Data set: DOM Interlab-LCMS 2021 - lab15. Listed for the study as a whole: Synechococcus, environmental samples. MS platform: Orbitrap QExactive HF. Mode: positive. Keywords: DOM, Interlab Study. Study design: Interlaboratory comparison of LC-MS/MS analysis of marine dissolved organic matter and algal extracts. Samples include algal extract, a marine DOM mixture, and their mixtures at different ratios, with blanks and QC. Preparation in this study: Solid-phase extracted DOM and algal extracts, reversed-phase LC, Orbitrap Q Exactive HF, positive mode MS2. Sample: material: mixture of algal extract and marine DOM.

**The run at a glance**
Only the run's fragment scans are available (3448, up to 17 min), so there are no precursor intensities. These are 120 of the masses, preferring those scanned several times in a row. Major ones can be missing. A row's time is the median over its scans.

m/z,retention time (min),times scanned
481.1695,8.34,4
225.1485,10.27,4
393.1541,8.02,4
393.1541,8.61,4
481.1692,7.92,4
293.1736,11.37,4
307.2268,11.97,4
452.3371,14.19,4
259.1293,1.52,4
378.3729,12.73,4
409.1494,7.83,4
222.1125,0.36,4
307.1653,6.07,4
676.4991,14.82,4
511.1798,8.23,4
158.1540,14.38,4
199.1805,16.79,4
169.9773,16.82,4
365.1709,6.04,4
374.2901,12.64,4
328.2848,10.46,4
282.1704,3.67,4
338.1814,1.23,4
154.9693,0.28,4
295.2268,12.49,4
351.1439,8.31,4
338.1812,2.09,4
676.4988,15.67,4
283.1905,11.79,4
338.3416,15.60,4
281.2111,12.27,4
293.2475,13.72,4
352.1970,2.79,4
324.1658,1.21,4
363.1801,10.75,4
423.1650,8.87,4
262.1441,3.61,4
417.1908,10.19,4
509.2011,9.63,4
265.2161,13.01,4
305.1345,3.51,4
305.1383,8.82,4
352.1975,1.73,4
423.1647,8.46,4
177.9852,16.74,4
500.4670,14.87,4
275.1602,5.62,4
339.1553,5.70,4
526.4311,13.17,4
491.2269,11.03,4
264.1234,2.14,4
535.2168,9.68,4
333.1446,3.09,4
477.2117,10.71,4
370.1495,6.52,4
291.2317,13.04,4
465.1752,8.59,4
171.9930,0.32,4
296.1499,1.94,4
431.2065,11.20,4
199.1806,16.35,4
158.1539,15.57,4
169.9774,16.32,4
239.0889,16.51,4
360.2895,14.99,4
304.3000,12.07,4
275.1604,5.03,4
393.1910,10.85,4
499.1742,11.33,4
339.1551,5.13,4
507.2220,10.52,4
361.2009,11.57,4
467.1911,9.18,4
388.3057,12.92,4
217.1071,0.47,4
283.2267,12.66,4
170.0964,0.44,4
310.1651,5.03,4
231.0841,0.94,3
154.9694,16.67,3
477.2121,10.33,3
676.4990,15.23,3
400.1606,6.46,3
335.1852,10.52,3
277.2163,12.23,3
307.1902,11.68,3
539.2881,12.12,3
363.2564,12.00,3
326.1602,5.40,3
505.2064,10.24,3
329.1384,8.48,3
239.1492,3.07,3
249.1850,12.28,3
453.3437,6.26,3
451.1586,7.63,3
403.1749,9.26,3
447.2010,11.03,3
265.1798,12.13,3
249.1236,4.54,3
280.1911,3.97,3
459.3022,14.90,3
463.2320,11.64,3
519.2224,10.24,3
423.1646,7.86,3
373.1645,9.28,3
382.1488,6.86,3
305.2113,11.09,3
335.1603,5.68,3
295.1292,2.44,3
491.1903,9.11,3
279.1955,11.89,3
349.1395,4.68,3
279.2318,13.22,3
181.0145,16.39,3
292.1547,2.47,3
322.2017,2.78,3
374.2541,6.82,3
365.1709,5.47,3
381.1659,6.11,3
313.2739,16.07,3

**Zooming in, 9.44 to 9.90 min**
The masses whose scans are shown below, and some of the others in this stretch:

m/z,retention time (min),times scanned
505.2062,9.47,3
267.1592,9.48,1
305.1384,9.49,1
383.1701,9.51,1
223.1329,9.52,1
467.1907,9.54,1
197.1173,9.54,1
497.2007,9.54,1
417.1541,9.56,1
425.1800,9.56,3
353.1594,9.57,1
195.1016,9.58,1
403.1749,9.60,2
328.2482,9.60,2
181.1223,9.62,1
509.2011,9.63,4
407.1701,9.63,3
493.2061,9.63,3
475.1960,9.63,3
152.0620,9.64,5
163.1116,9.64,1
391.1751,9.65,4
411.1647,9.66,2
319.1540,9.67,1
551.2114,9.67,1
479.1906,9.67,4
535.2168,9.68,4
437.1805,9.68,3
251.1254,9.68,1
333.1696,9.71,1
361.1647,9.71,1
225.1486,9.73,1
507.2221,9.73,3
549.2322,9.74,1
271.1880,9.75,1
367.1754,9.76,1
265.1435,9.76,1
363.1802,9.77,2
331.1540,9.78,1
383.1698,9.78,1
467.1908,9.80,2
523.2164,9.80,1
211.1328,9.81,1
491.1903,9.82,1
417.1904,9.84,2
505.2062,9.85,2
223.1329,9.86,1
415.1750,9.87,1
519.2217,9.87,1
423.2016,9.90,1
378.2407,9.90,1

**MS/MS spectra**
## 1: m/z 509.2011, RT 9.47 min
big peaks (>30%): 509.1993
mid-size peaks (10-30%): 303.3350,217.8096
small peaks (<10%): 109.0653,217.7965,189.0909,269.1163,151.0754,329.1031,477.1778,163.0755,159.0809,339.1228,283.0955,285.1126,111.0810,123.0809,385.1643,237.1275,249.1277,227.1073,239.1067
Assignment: By mass alone: 123.0809 C8H11O+, 111.0810 C7H11O+, 109.0653 C7H9O+. No confident formula. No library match.

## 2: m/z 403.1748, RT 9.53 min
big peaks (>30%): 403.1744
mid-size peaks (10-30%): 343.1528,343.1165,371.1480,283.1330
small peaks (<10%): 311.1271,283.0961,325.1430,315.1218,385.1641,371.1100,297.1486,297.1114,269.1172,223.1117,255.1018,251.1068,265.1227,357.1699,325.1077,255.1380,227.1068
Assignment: Ion C22H27O7+, likely [M+H]+ of C22H26O7; structure open. (p = 0.95).
Fragment ions:
m/z 223.1117 C16H15O+
m/z 227.1068 C15H15O2+
m/z 251.1068 C17H15O2+
m/z 255.1018 C16H15O3+
m/z 255.1380 C17H19O2+
m/z 265.1227 C18H17O2+
m/z 269.1172 C17H17O3+
m/z 283.0961 C17H15O4+
m/z 283.1330 C18H19O3+
m/z 297.1486 C19H21O3+
m/z 311.1271 C19H19O4+ (C3H8O3 lost)
m/z 325.1077 C19H17O5+
m/z 325.1430 C20H21O4+ (C2H6O3 lost)
m/z 357.1699 C21H25O5+ (CH2O2 lost)
m/z 385.1641 C22H25O6+ (H2O lost)
m/z 403.1744 C22H27O7+ (precursor)

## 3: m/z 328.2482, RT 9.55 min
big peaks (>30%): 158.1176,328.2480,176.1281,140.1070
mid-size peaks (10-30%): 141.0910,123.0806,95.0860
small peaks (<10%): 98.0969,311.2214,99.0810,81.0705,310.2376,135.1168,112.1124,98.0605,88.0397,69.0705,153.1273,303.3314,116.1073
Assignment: [M+H]+ of C18H33NO4; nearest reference CC(C)CC1NC(=O)CCCCCCCC(C)OC(=O)CC1O, or a close isomer.
Fragment ions:
m/z 112.1124 C7H14N+
m/z 116.1073 C6H14NO+
m/z 123.0806 C8H11O+
m/z 135.1168 C10H15+
m/z 140.1070 C8H14NO+
m/z 158.1176 C8H16NO2+
m/z 176.1281 C8H18NO3+
m/z 310.2376 C18H32NO3+ (H2O lost)
m/z 328.2480 C18H34NO4+ (precursor)

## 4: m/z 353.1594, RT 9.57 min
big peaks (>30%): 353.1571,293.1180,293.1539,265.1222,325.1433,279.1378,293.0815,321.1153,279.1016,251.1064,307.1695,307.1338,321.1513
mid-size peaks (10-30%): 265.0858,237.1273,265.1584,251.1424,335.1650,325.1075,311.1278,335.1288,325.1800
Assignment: The ion is C18H25O7+. This ion alone may not settle the call.

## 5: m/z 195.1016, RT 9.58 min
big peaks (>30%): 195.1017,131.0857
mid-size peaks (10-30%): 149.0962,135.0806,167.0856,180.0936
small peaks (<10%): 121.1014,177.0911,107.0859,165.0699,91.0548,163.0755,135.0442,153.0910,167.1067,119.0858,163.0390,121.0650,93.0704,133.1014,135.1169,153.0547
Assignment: The ion is C11H15O3+. (p = 1.00).
Fragment ions:
m/z 91.0548 C7H7+
m/z 93.0704 C7H9+
m/z 107.0859 C8H11+ (C3H4O3 lost)
m/z 119.0858 C9H11+ (C2H4O3 lost)
m/z 121.0650 C8H9O+ (C3H6O2 lost)
m/z 121.1014 C9H13+ (C2H2O3 lost)
m/z 131.0857 C10H11+ (CH2O2 + H2O lost)
m/z 133.1014 C10H13+ (CH2O3 lost)
m/z 135.0442 C8H7O2+ (C3H8O lost)
m/z 135.0806 C9H11O+ (C2H4O2 lost)
m/z 149.0962 C10H13O+ (CH2O2 lost)
m/z 153.0547 C8H9O3+ (C3H6 lost)
m/z 153.0910 C9H13O2+ (C2H2O lost)
m/z 163.0755 C10H11O2+ (CH4O lost)
m/z 167.1067 C10H15O2+ (CO lost)
m/z 177.0911 C11H13O2+ (H2O lost)
m/z 195.1017 C11H15O3+ (precursor)

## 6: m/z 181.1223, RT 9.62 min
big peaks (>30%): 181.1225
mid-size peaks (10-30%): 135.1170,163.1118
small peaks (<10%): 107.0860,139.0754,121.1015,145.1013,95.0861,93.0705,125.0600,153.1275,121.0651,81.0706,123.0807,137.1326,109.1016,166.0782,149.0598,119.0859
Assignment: [M+H]+ of Dihydroactinidiolide (C11H16O2); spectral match. CC1(C)CCCC2(C)OC(=O)C=C12.
Fragment ions:
m/z 81.0706 C6H9+
m/z 93.0705 C7H9+ (C4H8O2 lost)
m/z 95.0861 C7H11+ (C4H6O2 lost)
m/z 107.0860 C8H11+ (C3H6O2 lost)
m/z 109.1016 C8H13+ (C3H4O2 lost)
m/z 119.0859 C9H11+ (C2H6O2 lost)
m/z 121.1015 C9H13+ (C2H4O2 lost)
m/z 123.0807 C8H11O+ (C3H6O lost)
m/z 125.0600 C7H9O2+ (C4H8 lost)
m/z 135.1170 C10H15+ (CH2O2 lost)
m/z 137.1326 C10H17+ (CO2 lost)
m/z 139.0754 C8H11O2+ (C3H6 lost)
m/z 145.1013 C11H13+ (2 H2O lost)
m/z 153.1275 C10H17O+ (CO lost)
m/z 163.1118 C11H15O+ (H2O lost)
m/z 181.1225 C11H17O2+ (precursor)

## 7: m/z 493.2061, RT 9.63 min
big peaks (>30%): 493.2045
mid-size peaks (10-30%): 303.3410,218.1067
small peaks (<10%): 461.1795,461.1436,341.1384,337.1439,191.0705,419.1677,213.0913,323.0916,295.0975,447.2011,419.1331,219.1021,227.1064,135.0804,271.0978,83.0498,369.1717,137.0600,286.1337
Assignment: Mass differences fit CH4O to 461.1795, CH2O2 to 447.2011. By mass alone: 135.0804 C9H11O+, 83.0498 C5H7O+. No confident formula. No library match.

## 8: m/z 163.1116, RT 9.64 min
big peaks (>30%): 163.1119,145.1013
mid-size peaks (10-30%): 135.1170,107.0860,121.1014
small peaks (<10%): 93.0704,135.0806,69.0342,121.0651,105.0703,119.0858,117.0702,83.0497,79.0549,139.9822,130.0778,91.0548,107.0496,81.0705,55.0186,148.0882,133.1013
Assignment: The ion is C11H15O+. (p = 1.00).
Fragment ions:
m/z 69.0342 C4H5O+ (C7H10 lost)
m/z 79.0549 C6H7+ (C5H8O lost)
m/z 81.0705 C6H9+ (C5H6O lost)
m/z 83.0497 C5H7O+ (C6H8 lost)
m/z 91.0548 C7H7+ (C4H8O lost)
m/z 93.0704 C7H9+ (C4H6O lost)
m/z 105.0703 C8H9+ (C3H6O lost)
m/z 107.0496 C7H7O+ (C4H8 lost)
m/z 107.0860 C8H11+ (C3H4O lost)
m/z 117.0702 C9H9+ (C2H6O lost)
m/z 119.0858 C9H11+ (C2H4O lost)
m/z 121.0651 C8H9O+ (C3H6 lost)
m/z 121.1014 C9H13+ (C2H2O lost)
m/z 135.0806 C9H11O+ (C2H4 lost)
m/z 135.1170 C10H15+ (CO lost)
m/z 145.1013 C11H13+ (H2O lost)
m/z 163.1119 C11H15O+ (precursor)

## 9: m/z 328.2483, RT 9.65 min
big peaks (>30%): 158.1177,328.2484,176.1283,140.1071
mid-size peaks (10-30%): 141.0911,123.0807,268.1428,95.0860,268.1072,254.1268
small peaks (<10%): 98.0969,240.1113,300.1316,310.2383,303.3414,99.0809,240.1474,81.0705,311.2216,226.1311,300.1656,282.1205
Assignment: Ion C18H34NO4+, likely [M+H]+ of C18H33NO4; structure open. (p = 0.86).
Fragment ions:
m/z 81.0705 C6H9+
m/z 95.0860 C7H11+
m/z 98.0969 C6H12N+
m/z 99.0809 C6H11O+
m/z 123.0807 C8H11O+
m/z 140.1071 C8H14NO+
m/z 141.0911 C8H13O2+
m/z 158.1177 C8H16NO2+
m/z 176.1283 C8H18NO3+
m/z 310.2383 C18H32NO3+ (H2O lost)
m/z 311.2216 C18H31O4+ (NH3 lost)
m/z 328.2484 C18H34NO4+ (precursor)

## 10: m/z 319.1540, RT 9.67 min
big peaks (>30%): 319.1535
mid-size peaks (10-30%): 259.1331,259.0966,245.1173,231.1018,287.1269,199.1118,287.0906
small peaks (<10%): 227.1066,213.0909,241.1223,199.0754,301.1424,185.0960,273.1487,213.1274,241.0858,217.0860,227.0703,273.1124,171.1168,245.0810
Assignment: The ion is C18H23O5+. (p = 0.99).
Fragment ions:
m/z 171.1168 C13H15+
m/z 185.0960 C13H13O+
m/z 199.0754 C13H11O2+
m/z 199.1118 C14H15O+
m/z 213.0909 C14H13O2+
m/z 213.1274 C15H17O+
m/z 217.0860 C13H13O3+
m/z 227.1066 C15H15O2+ (C3H8O3 lost)
m/z 231.1018 C14H15O3+ (C4H8O2 lost)
m/z 241.0858 C15H13O3+
m/z 241.1223 C16H17O2+ (C2H6O3 lost)
m/z 245.0810 C14H13O4+ (C4H10O lost)
m/z 245.1173 C15H17O3+ (C3H6O2 lost)
m/z 259.0966 C15H15O4+ (C3H8O lost)
m/z 259.1331 C16H19O3+ (C2H4O2 lost)
m/z 273.1124 C16H17O4+ (C2H6O lost)
m/z 273.1487 C17H21O3+ (CH2O2 lost)
m/z 319.1535 C18H23O5+ (precursor)

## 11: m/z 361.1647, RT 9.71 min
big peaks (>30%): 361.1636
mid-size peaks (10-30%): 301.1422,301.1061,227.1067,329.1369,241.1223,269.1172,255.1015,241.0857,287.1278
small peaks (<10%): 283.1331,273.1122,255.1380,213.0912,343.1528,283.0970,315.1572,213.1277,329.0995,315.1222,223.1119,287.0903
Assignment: Ion C20H25O6+, likely [M+H]+ of C20H24O6; structure open. (p = 0.71).
Fragment ions:
m/z 213.0912 C14H13O2+
m/z 213.1277 C15H17O+
m/z 223.1119 C16H15O+
m/z 227.1067 C15H15O2+
m/z 241.0857 C15H13O3+
m/z 241.1223 C16H17O2+
m/z 255.1015 C16H15O3+
m/z 255.1380 C17H19O2+
m/z 269.1172 C17H17O3+ (C3H8O3 lost)
m/z 273.1122 C16H17O4+ (C4H8O2 lost)
m/z 283.0970 C17H15O4+
m/z 283.1331 C18H19O3+ (C2H6O3 lost)
m/z 287.1278 C17H19O4+ (C3H6O2 lost)
m/z 315.1222 C18H19O5+ (C2H6O lost)
m/z 361.1636 C20H25O6+ (precursor)

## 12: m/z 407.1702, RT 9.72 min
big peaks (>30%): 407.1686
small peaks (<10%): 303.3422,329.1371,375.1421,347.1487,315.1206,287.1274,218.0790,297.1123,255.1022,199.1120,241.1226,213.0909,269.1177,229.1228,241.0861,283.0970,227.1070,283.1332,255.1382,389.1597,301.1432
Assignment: Ion C21H27O8+, likely [M+H]+ of C21H26O8; structure open. (p = 0.81).
Candidates for C21H26O8 [M+H]+, with the chance of each:
Ailantinol A, COC(=O)C(C)C1CC(=O)OC2CC3C(C)=CC(=O)C(O)C3(C)C3C(=O)OCC213 (0.37)
COC(=O)CC1C(C)C(=O)OC2CC3C(C)=CC(=O)C(O)C3(C)C3C(=O)OCC213 (0.16)
not listed (0.47)
Fragment ions:
m/z 199.1120 C14H15O+
m/z 213.0909 C14H13O2+
m/z 227.1070 C15H15O2+
m/z 229.1228 C15H17O2+
m/z 241.0861 C15H13O3+
m/z 241.1226 C16H17O2+
m/z 255.1022 C16H15O3+
m/z 255.1382 C17H19O2+
m/z 269.1177 C17H17O3+
m/z 283.1332 C18H19O3+
m/z 287.1274 C17H19O4+
m/z 297.1123 C18H17O4+
m/z 301.1432 C18H21O4+
m/z 347.1487 C19H23O6+ (C2H4O2 lost)
m/z 389.1597 C21H25O7+ (H2O lost)
m/z 407.1686 C21H27O8+ (precursor)

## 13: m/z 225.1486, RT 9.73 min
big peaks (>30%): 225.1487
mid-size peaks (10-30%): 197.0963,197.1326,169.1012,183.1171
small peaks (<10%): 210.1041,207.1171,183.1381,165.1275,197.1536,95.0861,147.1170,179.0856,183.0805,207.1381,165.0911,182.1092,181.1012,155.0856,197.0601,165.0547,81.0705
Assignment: Ion C13H21O3+, likely [M+H]+ of C13H20O3; structure open.

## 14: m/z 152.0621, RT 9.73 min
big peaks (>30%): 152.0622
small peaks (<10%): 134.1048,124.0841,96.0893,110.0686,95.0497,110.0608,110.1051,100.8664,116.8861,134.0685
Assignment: No confident formula. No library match.

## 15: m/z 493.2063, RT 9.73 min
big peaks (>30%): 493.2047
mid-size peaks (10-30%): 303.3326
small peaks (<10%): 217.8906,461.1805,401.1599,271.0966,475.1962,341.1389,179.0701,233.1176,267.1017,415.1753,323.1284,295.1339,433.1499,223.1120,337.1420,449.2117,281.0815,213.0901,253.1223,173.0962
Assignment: Mass differences fit H2O to 475.1962, CH4O to 461.1805. No confident formula. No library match.

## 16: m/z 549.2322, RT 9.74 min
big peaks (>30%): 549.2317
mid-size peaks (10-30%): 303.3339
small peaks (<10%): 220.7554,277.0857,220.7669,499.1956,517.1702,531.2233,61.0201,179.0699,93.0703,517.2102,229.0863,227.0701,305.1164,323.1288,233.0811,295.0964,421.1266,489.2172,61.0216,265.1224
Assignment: Best ion formula, uncertain: C28H37O11+. (p = 0.57).
Fragment ions:
m/z 93.0703 C7H9+
m/z 179.0699 C10H11O3+
m/z 227.0701 C14H11O3+
m/z 229.0863 C14H13O3+
m/z 233.0811 C13H13O4+
m/z 265.1224 C18H17O2+
m/z 277.0857 C18H13O3+
m/z 295.0964 C18H15O4+
m/z 323.1288 C20H19O4+
m/z 499.1956 C27H31O9+
m/z 531.2233 C28H35O10+ (H2O lost)
m/z 549.2317 C28H37O11+ (precursor)

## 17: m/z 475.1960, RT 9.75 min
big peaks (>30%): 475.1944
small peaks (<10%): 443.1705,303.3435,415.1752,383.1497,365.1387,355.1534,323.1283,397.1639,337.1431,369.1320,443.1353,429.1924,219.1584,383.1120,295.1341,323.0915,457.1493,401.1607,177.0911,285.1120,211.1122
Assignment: The ion is C25H31O9+. (p = 0.91).
Fragment ions:
m/z 177.0911 C11H13O2+
m/z 211.1122 C15H15O+
m/z 285.1120 C17H17O4+
m/z 295.1341 C19H19O3+
m/z 323.1283 C20H19O4+
m/z 337.1431 C21H21O4+
m/z 355.1534 C21H23O5+
m/z 365.1387 C22H21O5+
m/z 383.1497 C22H23O6+ (C3H8O3 lost)
m/z 397.1639 C23H25O6+ (C2H6O3 lost)
m/z 401.1607 C22H25O7+ (C3H6O2 lost)
m/z 415.1752 C23H27O7+ (C2H4O2 lost)
m/z 429.1924 C24H29O7+ (CH2O2 lost)
m/z 443.1705 C24H27O8+ (CH4O lost)
m/z 475.1944 C25H31O9+ (precursor)

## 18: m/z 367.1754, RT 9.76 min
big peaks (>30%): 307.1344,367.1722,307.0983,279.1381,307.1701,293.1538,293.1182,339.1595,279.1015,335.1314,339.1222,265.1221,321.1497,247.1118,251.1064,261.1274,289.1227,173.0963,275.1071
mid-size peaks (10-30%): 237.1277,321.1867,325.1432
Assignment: Best ion formula, uncertain: C19H27O7+. This ion alone may not settle the call.

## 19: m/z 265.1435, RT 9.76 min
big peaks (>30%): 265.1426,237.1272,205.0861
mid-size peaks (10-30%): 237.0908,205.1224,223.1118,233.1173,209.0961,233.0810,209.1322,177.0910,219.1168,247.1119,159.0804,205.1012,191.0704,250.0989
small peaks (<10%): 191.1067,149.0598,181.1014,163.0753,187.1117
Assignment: Best ion formula, uncertain: C15H21O4+.

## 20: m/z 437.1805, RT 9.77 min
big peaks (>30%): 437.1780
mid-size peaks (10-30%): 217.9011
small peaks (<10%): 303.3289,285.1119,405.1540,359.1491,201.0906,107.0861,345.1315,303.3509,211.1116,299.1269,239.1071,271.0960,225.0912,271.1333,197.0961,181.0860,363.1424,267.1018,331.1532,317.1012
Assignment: Mass differences fit CH4O to 405.1540. By mass alone: 107.0861 C8H11+. No confident formula. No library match.

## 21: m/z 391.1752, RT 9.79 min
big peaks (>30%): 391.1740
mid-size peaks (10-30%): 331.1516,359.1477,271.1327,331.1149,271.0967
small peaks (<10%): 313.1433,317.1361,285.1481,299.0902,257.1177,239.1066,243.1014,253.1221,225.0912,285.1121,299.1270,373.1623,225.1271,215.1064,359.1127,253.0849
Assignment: Ion C21H27O7+, likely [M+H]+ of C21H26O7; structure open. (p = 0.86).
Fragment ions:
m/z 215.1064 C14H15O2+
m/z 225.0912 C15H13O2+
m/z 225.1271 C16H17O+
m/z 239.1066 C16H15O2+
m/z 243.1014 C15H15O3+
m/z 253.1221 C17H17O2+
m/z 257.1177 C16H17O3+
m/z 271.0967 C16H15O4+
m/z 271.1327 C17H19O3+
m/z 285.1121 C17H17O4+
m/z 285.1481 C18H21O3+
m/z 313.1433 C19H21O4+ (C2H6O3 lost)
m/z 391.1740 C21H27O7+ (precursor)

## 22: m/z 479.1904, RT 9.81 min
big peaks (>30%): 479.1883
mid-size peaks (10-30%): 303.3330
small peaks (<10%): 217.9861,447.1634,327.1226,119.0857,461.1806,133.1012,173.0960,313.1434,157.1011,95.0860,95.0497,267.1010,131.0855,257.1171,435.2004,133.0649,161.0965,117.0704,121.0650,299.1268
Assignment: Mass differences fit H2O to 461.1806, CO2 to 435.2004, C6H12O6 to 299.1268. By mass alone: 157.1011 C12H13+, 133.1012 C10H13+, 131.0855 C10H11+, 121.0650 C8H9O+, 119.0857 C9H11+, 117.0704 C9H9+, 95.0860 C7H11+, 95.0497 C6H7O+. No confident formula. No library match.

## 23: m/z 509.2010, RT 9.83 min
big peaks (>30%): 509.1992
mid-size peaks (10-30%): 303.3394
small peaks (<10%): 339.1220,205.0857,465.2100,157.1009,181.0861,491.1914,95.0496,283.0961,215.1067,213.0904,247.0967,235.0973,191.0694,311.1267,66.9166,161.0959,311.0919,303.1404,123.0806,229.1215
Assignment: Mass differences fit H2O to 491.1914. By mass alone: 157.1009 C12H13+, 123.0806 C8H11O+, 95.0496 C6H7O+. No confident formula. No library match.

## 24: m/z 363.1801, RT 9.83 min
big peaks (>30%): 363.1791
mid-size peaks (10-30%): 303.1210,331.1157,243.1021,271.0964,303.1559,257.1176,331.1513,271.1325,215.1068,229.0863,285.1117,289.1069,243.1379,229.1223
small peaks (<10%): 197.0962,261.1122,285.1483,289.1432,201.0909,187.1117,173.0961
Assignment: Ion C20H27O6+, likely [M+H]+ of C20H26O6; structure open. (p = 0.84).
Fragment ions:
m/z 173.0961 C12H13O+
m/z 187.1117 C13H15O+
m/z 197.0962 C14H13O+
m/z 201.0909 C13H13O2+
m/z 215.1068 C14H15O2+
m/z 229.0863 C14H13O3+
m/z 229.1223 C15H17O2+
m/z 243.1021 C15H15O3+
m/z 243.1379 C16H19O2+
m/z 257.1176 C16H17O3+
m/z 261.1122 C15H17O4+
m/z 271.1325 C17H19O3+ (C3H8O3 lost)
m/z 285.1117 C17H17O4+
m/z 285.1483 C18H21O3+ (C2H6O3 lost)
m/z 289.1069 C16H17O5+ (C4H10O lost)
m/z 289.1432 C17H21O4+ (C3H6O2 lost)
m/z 363.1791 C20H27O6+ (precursor)

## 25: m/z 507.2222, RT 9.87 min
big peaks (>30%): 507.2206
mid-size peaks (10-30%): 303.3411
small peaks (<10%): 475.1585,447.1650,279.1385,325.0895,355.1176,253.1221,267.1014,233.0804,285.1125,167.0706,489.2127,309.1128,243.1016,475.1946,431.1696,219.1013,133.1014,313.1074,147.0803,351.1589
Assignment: Best ion formula, uncertain: C26H35O10+. (p = 0.80).
Fragment ions:
m/z 133.1014 C10H13+
m/z 147.0803 C10H11O+
m/z 167.0706 C9H11O3+
m/z 219.1013 C13H15O3+
m/z 233.0804 C13H13O4+
m/z 243.1016 C15H15O3+
m/z 253.1221 C17H17O2+
m/z 267.1014 C17H15O3+
m/z 279.1385 C19H19O2+
m/z 285.1125 C17H17O4+
m/z 313.1074 C18H17O5+
m/z 431.1696 C23H27O8+ (C3H8O2 lost)
m/z 447.1650 C23H27O9+ (C3H8O lost)
m/z 489.2127 C26H33O9+ (H2O lost)
m/z 507.2206 C26H35O10+ (precursor)

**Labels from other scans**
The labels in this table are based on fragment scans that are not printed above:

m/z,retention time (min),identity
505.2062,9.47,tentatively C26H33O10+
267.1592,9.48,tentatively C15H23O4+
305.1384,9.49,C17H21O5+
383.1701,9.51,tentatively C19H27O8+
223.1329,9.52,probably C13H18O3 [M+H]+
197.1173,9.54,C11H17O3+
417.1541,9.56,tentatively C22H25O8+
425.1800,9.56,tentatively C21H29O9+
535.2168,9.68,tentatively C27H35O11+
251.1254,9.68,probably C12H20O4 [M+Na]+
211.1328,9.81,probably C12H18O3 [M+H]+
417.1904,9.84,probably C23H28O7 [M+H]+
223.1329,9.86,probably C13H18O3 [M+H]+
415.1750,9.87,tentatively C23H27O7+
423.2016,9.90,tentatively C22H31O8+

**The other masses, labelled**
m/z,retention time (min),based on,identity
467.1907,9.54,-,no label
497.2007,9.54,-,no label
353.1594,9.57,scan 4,probably C18H25O7+
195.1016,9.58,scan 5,C11H15O3+
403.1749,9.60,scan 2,probably C22H26O7 [M+H]+
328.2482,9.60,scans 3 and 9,"tentatively CC(C)CC1NC(=O)CCCCCCCC(C)OC(=O)CC1O or an isomer, C18H33NO4 [M+H]+"
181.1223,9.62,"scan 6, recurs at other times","putatively Dihydroactinidiolide, C11H16O2 [M+H]+ (perhaps background, or a peak's tail)"
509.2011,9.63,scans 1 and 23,no label
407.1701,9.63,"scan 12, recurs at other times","probably C21H26O8 [M+H]+ (perhaps background, or a peak's tail)"
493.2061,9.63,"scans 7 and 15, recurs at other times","no label (perhaps background, or a peak's tail)"
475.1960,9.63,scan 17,C25H31O9+
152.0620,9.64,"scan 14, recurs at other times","no label (perhaps background, or a peak's tail)"
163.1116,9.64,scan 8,C11H15O+
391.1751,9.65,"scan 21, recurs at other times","probably C21H26O7 [M+H]+ (perhaps background, or a peak's tail)"
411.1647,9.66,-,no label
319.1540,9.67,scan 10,C18H23O5+
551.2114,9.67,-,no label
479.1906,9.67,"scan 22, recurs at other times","no label (perhaps background, or a peak's tail)"
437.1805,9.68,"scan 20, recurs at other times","no label (perhaps background, or a peak's tail)"
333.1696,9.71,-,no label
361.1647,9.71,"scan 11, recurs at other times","probably C20H24O6 [M+H]+ (perhaps background, or a peak's tail)"
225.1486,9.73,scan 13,probably C13H20O3 [M+H]+
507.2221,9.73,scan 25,tentatively C26H35O10+
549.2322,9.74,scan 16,tentatively C28H37O11+
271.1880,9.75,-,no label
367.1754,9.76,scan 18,tentatively C19H27O7+
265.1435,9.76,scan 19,tentatively C15H21O4+
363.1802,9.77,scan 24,probably C20H26O6 [M+H]+
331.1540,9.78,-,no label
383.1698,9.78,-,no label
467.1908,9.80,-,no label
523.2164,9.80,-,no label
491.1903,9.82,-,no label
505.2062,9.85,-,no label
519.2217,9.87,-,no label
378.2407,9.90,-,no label